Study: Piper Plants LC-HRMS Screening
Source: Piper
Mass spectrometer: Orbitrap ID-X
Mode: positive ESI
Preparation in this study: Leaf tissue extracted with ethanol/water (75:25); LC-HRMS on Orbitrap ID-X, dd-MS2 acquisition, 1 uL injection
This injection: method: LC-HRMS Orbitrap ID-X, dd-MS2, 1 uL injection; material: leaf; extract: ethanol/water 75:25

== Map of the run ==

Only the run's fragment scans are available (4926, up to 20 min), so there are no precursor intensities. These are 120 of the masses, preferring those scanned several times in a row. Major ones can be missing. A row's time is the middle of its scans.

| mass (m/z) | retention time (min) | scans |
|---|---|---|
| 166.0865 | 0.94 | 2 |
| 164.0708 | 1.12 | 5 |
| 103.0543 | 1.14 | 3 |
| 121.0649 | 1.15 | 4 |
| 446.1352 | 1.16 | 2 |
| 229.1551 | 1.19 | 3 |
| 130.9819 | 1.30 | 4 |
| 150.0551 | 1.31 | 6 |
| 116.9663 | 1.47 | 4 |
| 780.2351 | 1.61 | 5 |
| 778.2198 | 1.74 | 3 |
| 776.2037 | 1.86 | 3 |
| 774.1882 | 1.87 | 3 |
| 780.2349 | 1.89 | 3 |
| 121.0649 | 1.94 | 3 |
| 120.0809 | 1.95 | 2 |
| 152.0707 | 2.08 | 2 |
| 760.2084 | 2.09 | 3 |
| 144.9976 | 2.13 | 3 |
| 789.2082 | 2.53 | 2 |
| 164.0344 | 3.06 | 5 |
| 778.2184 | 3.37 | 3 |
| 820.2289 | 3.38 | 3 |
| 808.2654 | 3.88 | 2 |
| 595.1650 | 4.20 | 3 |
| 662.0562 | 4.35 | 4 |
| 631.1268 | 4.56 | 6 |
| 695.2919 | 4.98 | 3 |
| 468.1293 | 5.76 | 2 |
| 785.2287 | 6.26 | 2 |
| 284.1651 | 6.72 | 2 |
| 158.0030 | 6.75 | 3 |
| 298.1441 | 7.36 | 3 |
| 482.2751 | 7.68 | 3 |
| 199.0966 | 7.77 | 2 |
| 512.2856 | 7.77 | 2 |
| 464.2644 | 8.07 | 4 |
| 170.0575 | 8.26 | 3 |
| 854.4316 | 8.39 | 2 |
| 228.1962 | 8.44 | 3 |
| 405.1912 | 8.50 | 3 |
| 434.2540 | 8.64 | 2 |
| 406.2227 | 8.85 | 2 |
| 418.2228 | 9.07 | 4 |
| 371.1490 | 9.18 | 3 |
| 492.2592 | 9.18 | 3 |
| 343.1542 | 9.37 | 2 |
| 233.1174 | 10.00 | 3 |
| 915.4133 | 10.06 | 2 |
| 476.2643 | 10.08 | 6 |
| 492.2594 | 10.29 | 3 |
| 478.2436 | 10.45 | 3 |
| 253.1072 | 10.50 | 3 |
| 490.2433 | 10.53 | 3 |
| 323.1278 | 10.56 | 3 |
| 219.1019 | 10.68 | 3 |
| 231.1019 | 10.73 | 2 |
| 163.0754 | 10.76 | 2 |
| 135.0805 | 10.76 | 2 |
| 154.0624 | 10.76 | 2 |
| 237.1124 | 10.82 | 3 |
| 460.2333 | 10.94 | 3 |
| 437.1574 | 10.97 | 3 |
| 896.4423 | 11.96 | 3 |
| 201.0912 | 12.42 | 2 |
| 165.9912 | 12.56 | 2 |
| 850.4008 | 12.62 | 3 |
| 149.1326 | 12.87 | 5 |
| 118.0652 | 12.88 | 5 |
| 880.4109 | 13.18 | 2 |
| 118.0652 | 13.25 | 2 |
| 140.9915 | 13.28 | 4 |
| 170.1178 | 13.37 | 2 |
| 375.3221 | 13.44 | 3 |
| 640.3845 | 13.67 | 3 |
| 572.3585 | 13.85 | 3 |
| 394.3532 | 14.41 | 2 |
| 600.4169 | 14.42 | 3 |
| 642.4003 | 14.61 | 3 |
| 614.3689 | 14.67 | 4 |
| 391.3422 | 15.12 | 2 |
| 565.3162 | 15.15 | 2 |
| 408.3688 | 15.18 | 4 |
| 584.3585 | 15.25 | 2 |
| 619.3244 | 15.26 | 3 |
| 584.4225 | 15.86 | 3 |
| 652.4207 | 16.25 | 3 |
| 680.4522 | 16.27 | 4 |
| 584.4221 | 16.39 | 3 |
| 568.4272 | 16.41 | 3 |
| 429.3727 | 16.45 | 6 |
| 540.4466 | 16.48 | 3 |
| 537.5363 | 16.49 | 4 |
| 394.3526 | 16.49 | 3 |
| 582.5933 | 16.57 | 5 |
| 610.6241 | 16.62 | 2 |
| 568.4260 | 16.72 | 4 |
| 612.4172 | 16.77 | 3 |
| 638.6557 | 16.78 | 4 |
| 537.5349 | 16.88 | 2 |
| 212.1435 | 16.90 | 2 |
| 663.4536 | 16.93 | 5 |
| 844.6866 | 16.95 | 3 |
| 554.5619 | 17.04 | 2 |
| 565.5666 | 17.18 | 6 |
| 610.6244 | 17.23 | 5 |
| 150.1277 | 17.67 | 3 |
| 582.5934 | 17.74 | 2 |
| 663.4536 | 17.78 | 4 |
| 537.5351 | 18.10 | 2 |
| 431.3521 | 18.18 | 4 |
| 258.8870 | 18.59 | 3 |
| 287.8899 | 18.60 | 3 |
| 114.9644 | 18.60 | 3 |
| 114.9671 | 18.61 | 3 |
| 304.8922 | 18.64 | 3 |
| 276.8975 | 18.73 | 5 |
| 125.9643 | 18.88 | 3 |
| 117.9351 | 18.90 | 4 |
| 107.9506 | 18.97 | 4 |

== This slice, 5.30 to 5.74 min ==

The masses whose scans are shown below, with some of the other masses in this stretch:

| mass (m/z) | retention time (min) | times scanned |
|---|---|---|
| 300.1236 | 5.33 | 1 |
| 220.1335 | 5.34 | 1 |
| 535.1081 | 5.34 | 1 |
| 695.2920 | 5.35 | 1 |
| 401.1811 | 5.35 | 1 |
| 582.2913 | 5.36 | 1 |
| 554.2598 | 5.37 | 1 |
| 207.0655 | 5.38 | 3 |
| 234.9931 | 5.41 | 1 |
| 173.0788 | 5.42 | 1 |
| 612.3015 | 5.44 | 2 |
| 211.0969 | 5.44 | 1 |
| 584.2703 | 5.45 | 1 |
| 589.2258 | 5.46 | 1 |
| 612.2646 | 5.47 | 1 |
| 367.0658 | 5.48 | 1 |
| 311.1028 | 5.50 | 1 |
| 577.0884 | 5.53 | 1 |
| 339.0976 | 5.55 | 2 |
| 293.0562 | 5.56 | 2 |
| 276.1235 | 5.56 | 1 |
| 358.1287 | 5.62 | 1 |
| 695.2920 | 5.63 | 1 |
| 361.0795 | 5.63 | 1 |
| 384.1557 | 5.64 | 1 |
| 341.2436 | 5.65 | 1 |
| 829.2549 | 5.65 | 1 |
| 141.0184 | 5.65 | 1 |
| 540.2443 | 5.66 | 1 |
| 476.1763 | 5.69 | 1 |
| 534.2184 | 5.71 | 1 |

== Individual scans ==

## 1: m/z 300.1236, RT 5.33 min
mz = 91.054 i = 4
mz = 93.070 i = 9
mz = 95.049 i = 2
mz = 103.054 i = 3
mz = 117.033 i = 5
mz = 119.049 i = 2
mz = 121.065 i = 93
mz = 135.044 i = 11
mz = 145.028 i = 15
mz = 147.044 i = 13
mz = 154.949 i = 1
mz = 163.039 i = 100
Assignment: [M+H]+ of n-trans-caffeoyltyramine (C17H17NO4); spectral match. O=C(C=Cc1ccc(O)c(O)c1)NCCc1ccc(O)cc1. Class: Phenylpropanoids and polyketides / Cinnamic acids and derivatives.

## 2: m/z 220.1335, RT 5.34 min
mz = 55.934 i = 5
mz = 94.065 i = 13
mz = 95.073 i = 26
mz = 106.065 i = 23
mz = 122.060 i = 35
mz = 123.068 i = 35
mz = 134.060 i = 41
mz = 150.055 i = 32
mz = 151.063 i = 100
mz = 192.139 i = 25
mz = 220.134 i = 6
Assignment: C13H18NO2+; most likely C13H17NO2 as [M+H]+. No structure assigned.

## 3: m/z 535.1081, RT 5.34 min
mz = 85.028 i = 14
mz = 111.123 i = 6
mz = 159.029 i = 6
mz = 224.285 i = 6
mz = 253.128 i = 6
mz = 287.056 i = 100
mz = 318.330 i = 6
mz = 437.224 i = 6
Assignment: By mass alone: 159.029 C6H7O5+, 85.028 C4H5O2+. Formula: undetermined. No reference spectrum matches.

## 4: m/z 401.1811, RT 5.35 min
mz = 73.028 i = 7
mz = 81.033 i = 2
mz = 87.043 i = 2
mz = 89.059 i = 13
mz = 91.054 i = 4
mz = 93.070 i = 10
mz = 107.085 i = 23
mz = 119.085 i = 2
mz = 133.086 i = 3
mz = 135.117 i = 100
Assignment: Best formula C19H28O9 as [M+H]+; not identified further.

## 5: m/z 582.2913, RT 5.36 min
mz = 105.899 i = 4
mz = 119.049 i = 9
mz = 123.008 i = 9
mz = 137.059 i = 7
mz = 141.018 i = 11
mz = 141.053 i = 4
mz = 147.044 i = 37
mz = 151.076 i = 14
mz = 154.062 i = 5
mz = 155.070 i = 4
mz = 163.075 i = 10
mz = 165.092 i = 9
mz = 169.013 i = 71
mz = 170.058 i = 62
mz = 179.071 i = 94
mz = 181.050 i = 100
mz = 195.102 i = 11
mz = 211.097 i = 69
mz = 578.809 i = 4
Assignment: Ion formula probably C29H44NO11+.

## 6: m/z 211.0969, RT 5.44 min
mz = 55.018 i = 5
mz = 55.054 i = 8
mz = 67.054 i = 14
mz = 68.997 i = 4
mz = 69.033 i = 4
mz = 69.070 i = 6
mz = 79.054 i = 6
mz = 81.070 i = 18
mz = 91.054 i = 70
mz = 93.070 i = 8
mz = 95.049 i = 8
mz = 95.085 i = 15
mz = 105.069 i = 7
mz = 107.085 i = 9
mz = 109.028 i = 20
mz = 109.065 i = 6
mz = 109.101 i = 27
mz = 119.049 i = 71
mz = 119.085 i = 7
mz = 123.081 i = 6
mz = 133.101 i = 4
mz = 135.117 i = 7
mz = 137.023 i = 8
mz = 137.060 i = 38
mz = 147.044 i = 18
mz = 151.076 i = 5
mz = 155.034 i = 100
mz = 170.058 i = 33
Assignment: C11H15O4+; most likely C11H14O4 as [M+H]+. No structure assigned.

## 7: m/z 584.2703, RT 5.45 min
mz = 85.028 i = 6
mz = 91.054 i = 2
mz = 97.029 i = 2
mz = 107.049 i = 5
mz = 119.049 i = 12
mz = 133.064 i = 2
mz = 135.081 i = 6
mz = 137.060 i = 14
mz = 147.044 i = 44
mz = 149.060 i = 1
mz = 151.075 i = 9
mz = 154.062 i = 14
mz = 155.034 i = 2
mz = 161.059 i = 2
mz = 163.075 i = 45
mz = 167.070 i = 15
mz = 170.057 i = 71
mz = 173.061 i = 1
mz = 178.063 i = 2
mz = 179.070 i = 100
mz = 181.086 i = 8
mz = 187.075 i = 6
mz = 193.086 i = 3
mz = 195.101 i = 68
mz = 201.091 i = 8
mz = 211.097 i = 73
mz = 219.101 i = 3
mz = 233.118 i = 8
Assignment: C28H42NO12+; most likely C28H38O12 as [M+NH4]+. No structure assigned.

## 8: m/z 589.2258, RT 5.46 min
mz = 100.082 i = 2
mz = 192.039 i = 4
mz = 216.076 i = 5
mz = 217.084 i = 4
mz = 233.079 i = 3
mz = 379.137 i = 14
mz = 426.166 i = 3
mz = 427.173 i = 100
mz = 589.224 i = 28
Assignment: Appears at about the same time as scan 7, and the two masses fit one molecule, C28H38O12, as [M+NH4]+ there and [M+Na]+ here. That would make the ion C28H38NaO12+.

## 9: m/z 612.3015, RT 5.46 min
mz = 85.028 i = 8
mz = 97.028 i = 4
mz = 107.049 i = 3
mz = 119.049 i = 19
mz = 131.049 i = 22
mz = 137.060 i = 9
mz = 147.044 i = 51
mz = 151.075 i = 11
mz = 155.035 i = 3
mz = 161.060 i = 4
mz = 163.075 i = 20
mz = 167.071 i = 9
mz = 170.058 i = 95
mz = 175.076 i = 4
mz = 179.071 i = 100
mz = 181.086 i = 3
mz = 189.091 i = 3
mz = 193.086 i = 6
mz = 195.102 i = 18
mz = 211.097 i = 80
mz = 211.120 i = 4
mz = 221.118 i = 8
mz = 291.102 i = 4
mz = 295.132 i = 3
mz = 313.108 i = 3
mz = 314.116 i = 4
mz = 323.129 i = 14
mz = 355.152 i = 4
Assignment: C30H46NO12+; most likely C30H42O12 as [M+NH4]+. No structure assigned.

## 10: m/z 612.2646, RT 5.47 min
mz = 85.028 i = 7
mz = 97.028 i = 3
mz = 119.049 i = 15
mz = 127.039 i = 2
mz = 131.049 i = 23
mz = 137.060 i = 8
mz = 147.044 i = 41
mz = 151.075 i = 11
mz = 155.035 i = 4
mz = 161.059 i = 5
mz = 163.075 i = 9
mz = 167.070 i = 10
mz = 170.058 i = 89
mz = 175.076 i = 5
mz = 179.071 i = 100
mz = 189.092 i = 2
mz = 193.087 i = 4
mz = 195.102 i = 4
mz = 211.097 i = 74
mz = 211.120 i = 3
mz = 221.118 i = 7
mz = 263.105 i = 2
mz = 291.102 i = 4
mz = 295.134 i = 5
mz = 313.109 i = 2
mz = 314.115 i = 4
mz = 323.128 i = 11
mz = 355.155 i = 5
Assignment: Ion formula probably C29H42NO13+.

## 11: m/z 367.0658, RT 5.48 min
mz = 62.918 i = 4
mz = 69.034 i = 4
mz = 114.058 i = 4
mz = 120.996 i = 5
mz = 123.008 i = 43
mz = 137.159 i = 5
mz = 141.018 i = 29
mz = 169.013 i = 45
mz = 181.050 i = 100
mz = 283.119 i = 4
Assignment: Ion formula probably C16H15O10+.

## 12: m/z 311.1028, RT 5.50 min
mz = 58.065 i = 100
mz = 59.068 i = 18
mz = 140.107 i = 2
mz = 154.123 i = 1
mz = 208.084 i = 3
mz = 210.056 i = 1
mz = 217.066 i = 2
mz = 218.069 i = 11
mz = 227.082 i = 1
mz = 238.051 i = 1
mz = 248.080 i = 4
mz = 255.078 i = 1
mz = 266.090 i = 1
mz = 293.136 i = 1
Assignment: Formula C17H14N2O4 ([M+H]+), rings plus double bonds: 12. No structure assigned.

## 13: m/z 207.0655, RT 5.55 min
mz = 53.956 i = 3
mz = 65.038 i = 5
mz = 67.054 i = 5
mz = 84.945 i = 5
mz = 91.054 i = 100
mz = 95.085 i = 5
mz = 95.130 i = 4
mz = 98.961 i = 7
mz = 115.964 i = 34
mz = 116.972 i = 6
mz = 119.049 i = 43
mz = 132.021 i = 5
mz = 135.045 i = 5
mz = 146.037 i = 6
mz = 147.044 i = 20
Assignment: [M+H-H2O]+ of C11H12O5: Sinapic acid, COc1cc(C=CC(=O)O)cc(OC)c1O. Likely class: Cinnamic acids and derivatives.
Chance of each structure for C11H12O5 [M+H-H2O]+: Sinapic acid, COc1cc(C=CC(=O)O)cc(OC)c1O, p=0.91; none of these, p=0.09

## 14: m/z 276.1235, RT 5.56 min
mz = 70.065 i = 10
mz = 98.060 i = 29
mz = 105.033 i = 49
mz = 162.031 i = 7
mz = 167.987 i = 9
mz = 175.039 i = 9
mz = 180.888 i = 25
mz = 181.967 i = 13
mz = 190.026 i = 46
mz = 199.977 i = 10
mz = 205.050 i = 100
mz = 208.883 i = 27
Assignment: C15H18NO4+; most likely C15H17NO4 as [M+H]+. No structure assigned.
Chance of each structure for C15H17NO4 [M+H]+: COc1cc2c(cc1C=CC(=O)N1CCCC1)OCO2, p=0.19; COc1cc(C=CC(=O)N2CCCC2)cc2c1OCO2, p=0.05; none of these, p=0.76

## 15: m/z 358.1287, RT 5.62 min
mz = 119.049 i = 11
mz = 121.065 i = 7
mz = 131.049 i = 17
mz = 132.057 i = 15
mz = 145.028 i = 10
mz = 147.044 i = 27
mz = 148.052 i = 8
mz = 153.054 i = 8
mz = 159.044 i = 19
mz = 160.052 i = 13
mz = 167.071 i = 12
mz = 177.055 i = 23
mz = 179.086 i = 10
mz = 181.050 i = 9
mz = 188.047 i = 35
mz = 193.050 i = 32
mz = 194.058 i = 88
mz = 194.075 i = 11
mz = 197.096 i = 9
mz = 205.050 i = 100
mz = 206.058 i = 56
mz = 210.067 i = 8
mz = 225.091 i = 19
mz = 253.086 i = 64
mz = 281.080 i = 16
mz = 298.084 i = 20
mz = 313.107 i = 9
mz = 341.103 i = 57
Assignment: Composition C19H20NO6+; not identified further.

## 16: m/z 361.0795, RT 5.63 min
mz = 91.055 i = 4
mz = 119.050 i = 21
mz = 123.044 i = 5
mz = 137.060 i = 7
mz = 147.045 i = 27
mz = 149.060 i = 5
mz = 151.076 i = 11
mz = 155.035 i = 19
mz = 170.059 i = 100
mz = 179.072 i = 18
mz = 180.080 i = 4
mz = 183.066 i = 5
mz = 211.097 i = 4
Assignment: Composition C18H14N2NaO5+; not identified further. Another ion of the same compound would help confirm this.

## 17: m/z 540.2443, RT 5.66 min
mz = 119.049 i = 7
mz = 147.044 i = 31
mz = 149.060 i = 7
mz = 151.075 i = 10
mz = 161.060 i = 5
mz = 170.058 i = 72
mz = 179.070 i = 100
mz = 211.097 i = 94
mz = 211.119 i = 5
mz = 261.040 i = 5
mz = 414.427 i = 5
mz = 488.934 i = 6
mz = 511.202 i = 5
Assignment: Ion formula probably C26H38NO11+.

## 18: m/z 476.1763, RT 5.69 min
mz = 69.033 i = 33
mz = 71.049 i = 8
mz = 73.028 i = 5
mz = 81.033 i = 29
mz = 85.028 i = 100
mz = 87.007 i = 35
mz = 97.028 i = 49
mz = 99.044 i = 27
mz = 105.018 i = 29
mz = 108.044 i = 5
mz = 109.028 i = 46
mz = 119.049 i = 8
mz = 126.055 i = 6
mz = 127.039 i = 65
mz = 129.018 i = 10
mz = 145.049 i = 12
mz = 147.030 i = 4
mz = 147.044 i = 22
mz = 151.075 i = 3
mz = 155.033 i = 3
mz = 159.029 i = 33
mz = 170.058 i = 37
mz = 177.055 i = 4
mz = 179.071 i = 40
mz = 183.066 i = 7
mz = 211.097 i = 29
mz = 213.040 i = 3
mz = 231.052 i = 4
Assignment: Formula C20H26O12 ([M+NH4]+), rings plus double bonds: 8. No structure assigned.

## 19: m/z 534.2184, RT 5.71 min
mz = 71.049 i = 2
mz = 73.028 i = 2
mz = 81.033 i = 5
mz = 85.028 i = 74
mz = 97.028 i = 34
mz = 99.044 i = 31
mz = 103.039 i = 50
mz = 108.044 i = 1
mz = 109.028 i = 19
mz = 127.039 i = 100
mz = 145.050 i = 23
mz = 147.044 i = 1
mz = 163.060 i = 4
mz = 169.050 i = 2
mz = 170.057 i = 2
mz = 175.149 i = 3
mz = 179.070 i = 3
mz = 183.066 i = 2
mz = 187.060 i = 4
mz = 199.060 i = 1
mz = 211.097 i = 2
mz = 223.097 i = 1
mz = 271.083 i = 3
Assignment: [M+NH4]+ of C23H32O13; a weak lead is COc1cc(C=CCO)cc(OC)c1OC1OC(COC(=O)CC(C)(O)CC(=O)O)C(O)C(O)C1O or something close to it.
Chance of each structure for C23H32O13 [M+NH4]+: COc1cc(C=CCO)cc(OC)c1OC1OC(COC(=O)CC(C)(O)CC(=O)O)C(O)C(O)C1O, p=0.21; none of these, p=0.79

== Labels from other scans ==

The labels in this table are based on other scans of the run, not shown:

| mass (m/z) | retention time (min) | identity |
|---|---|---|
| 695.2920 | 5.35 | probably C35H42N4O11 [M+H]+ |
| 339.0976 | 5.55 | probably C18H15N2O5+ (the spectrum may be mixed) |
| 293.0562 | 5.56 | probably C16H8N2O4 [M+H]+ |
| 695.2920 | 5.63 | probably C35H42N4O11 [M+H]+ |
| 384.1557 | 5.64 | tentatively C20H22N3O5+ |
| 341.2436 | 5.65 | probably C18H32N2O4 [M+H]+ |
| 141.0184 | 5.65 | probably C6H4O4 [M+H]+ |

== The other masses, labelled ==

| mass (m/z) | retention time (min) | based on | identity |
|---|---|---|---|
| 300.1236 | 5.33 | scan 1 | putatively n-trans-caffeoyltyramine, C17H17NO4 [M+H]+ |
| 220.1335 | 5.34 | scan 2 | probably C13H17NO2 [M+H]+ |
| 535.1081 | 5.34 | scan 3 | no label |
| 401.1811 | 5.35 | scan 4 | probably C19H28O9 [M+H]+ |
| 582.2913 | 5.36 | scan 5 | tentatively C29H44NO11+ |
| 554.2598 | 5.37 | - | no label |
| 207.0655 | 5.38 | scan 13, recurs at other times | Sinapic acid, C11H12O5 [M+H-H2O]+ (perhaps background, or a peak's tail) |
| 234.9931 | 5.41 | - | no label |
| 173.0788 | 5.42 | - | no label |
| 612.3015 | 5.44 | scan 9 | probably C30H42O12 [M+NH4]+ |
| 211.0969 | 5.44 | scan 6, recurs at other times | probably C11H14O4 [M+H]+ (perhaps background, or a peak's tail) |
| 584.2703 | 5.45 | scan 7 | probably C28H38O12 [M+NH4]+ |
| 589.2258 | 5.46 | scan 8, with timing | probably [M+Na]+ of the molecule that gives 584.2703 (C28H38O12) |
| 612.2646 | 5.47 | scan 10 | tentatively C29H42NO13+ |
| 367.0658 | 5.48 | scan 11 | tentatively C16H15O10+ |
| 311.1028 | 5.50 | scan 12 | probably C17H14N2O4 [M+H]+ |
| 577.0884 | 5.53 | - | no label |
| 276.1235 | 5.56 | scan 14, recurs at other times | probably C15H17NO4 [M+H]+ (perhaps background, or a peak's tail) |
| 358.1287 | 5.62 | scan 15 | C19H20NO6+ |
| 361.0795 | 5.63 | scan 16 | probably C18H14N2NaO5+ |
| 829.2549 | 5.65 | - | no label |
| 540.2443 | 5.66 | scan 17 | tentatively C26H38NO11+ |
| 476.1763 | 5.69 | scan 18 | probably C20H26O12 [M+NH4]+ |
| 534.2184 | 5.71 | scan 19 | tentatively COc1cc(C=CCO)cc(OC)c1OC1OC(COC(=O)CC(C)(O)CC(=O)O)C(O)C(O)C1O or an isomer, C23H32O13 [M+NH4]+ |

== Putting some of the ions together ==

- At 5.45 min, 2 masses probably come from one molecule, C28H38O12: 584.2703 [M+NH4]+ and 589.2258 [M+Na]+.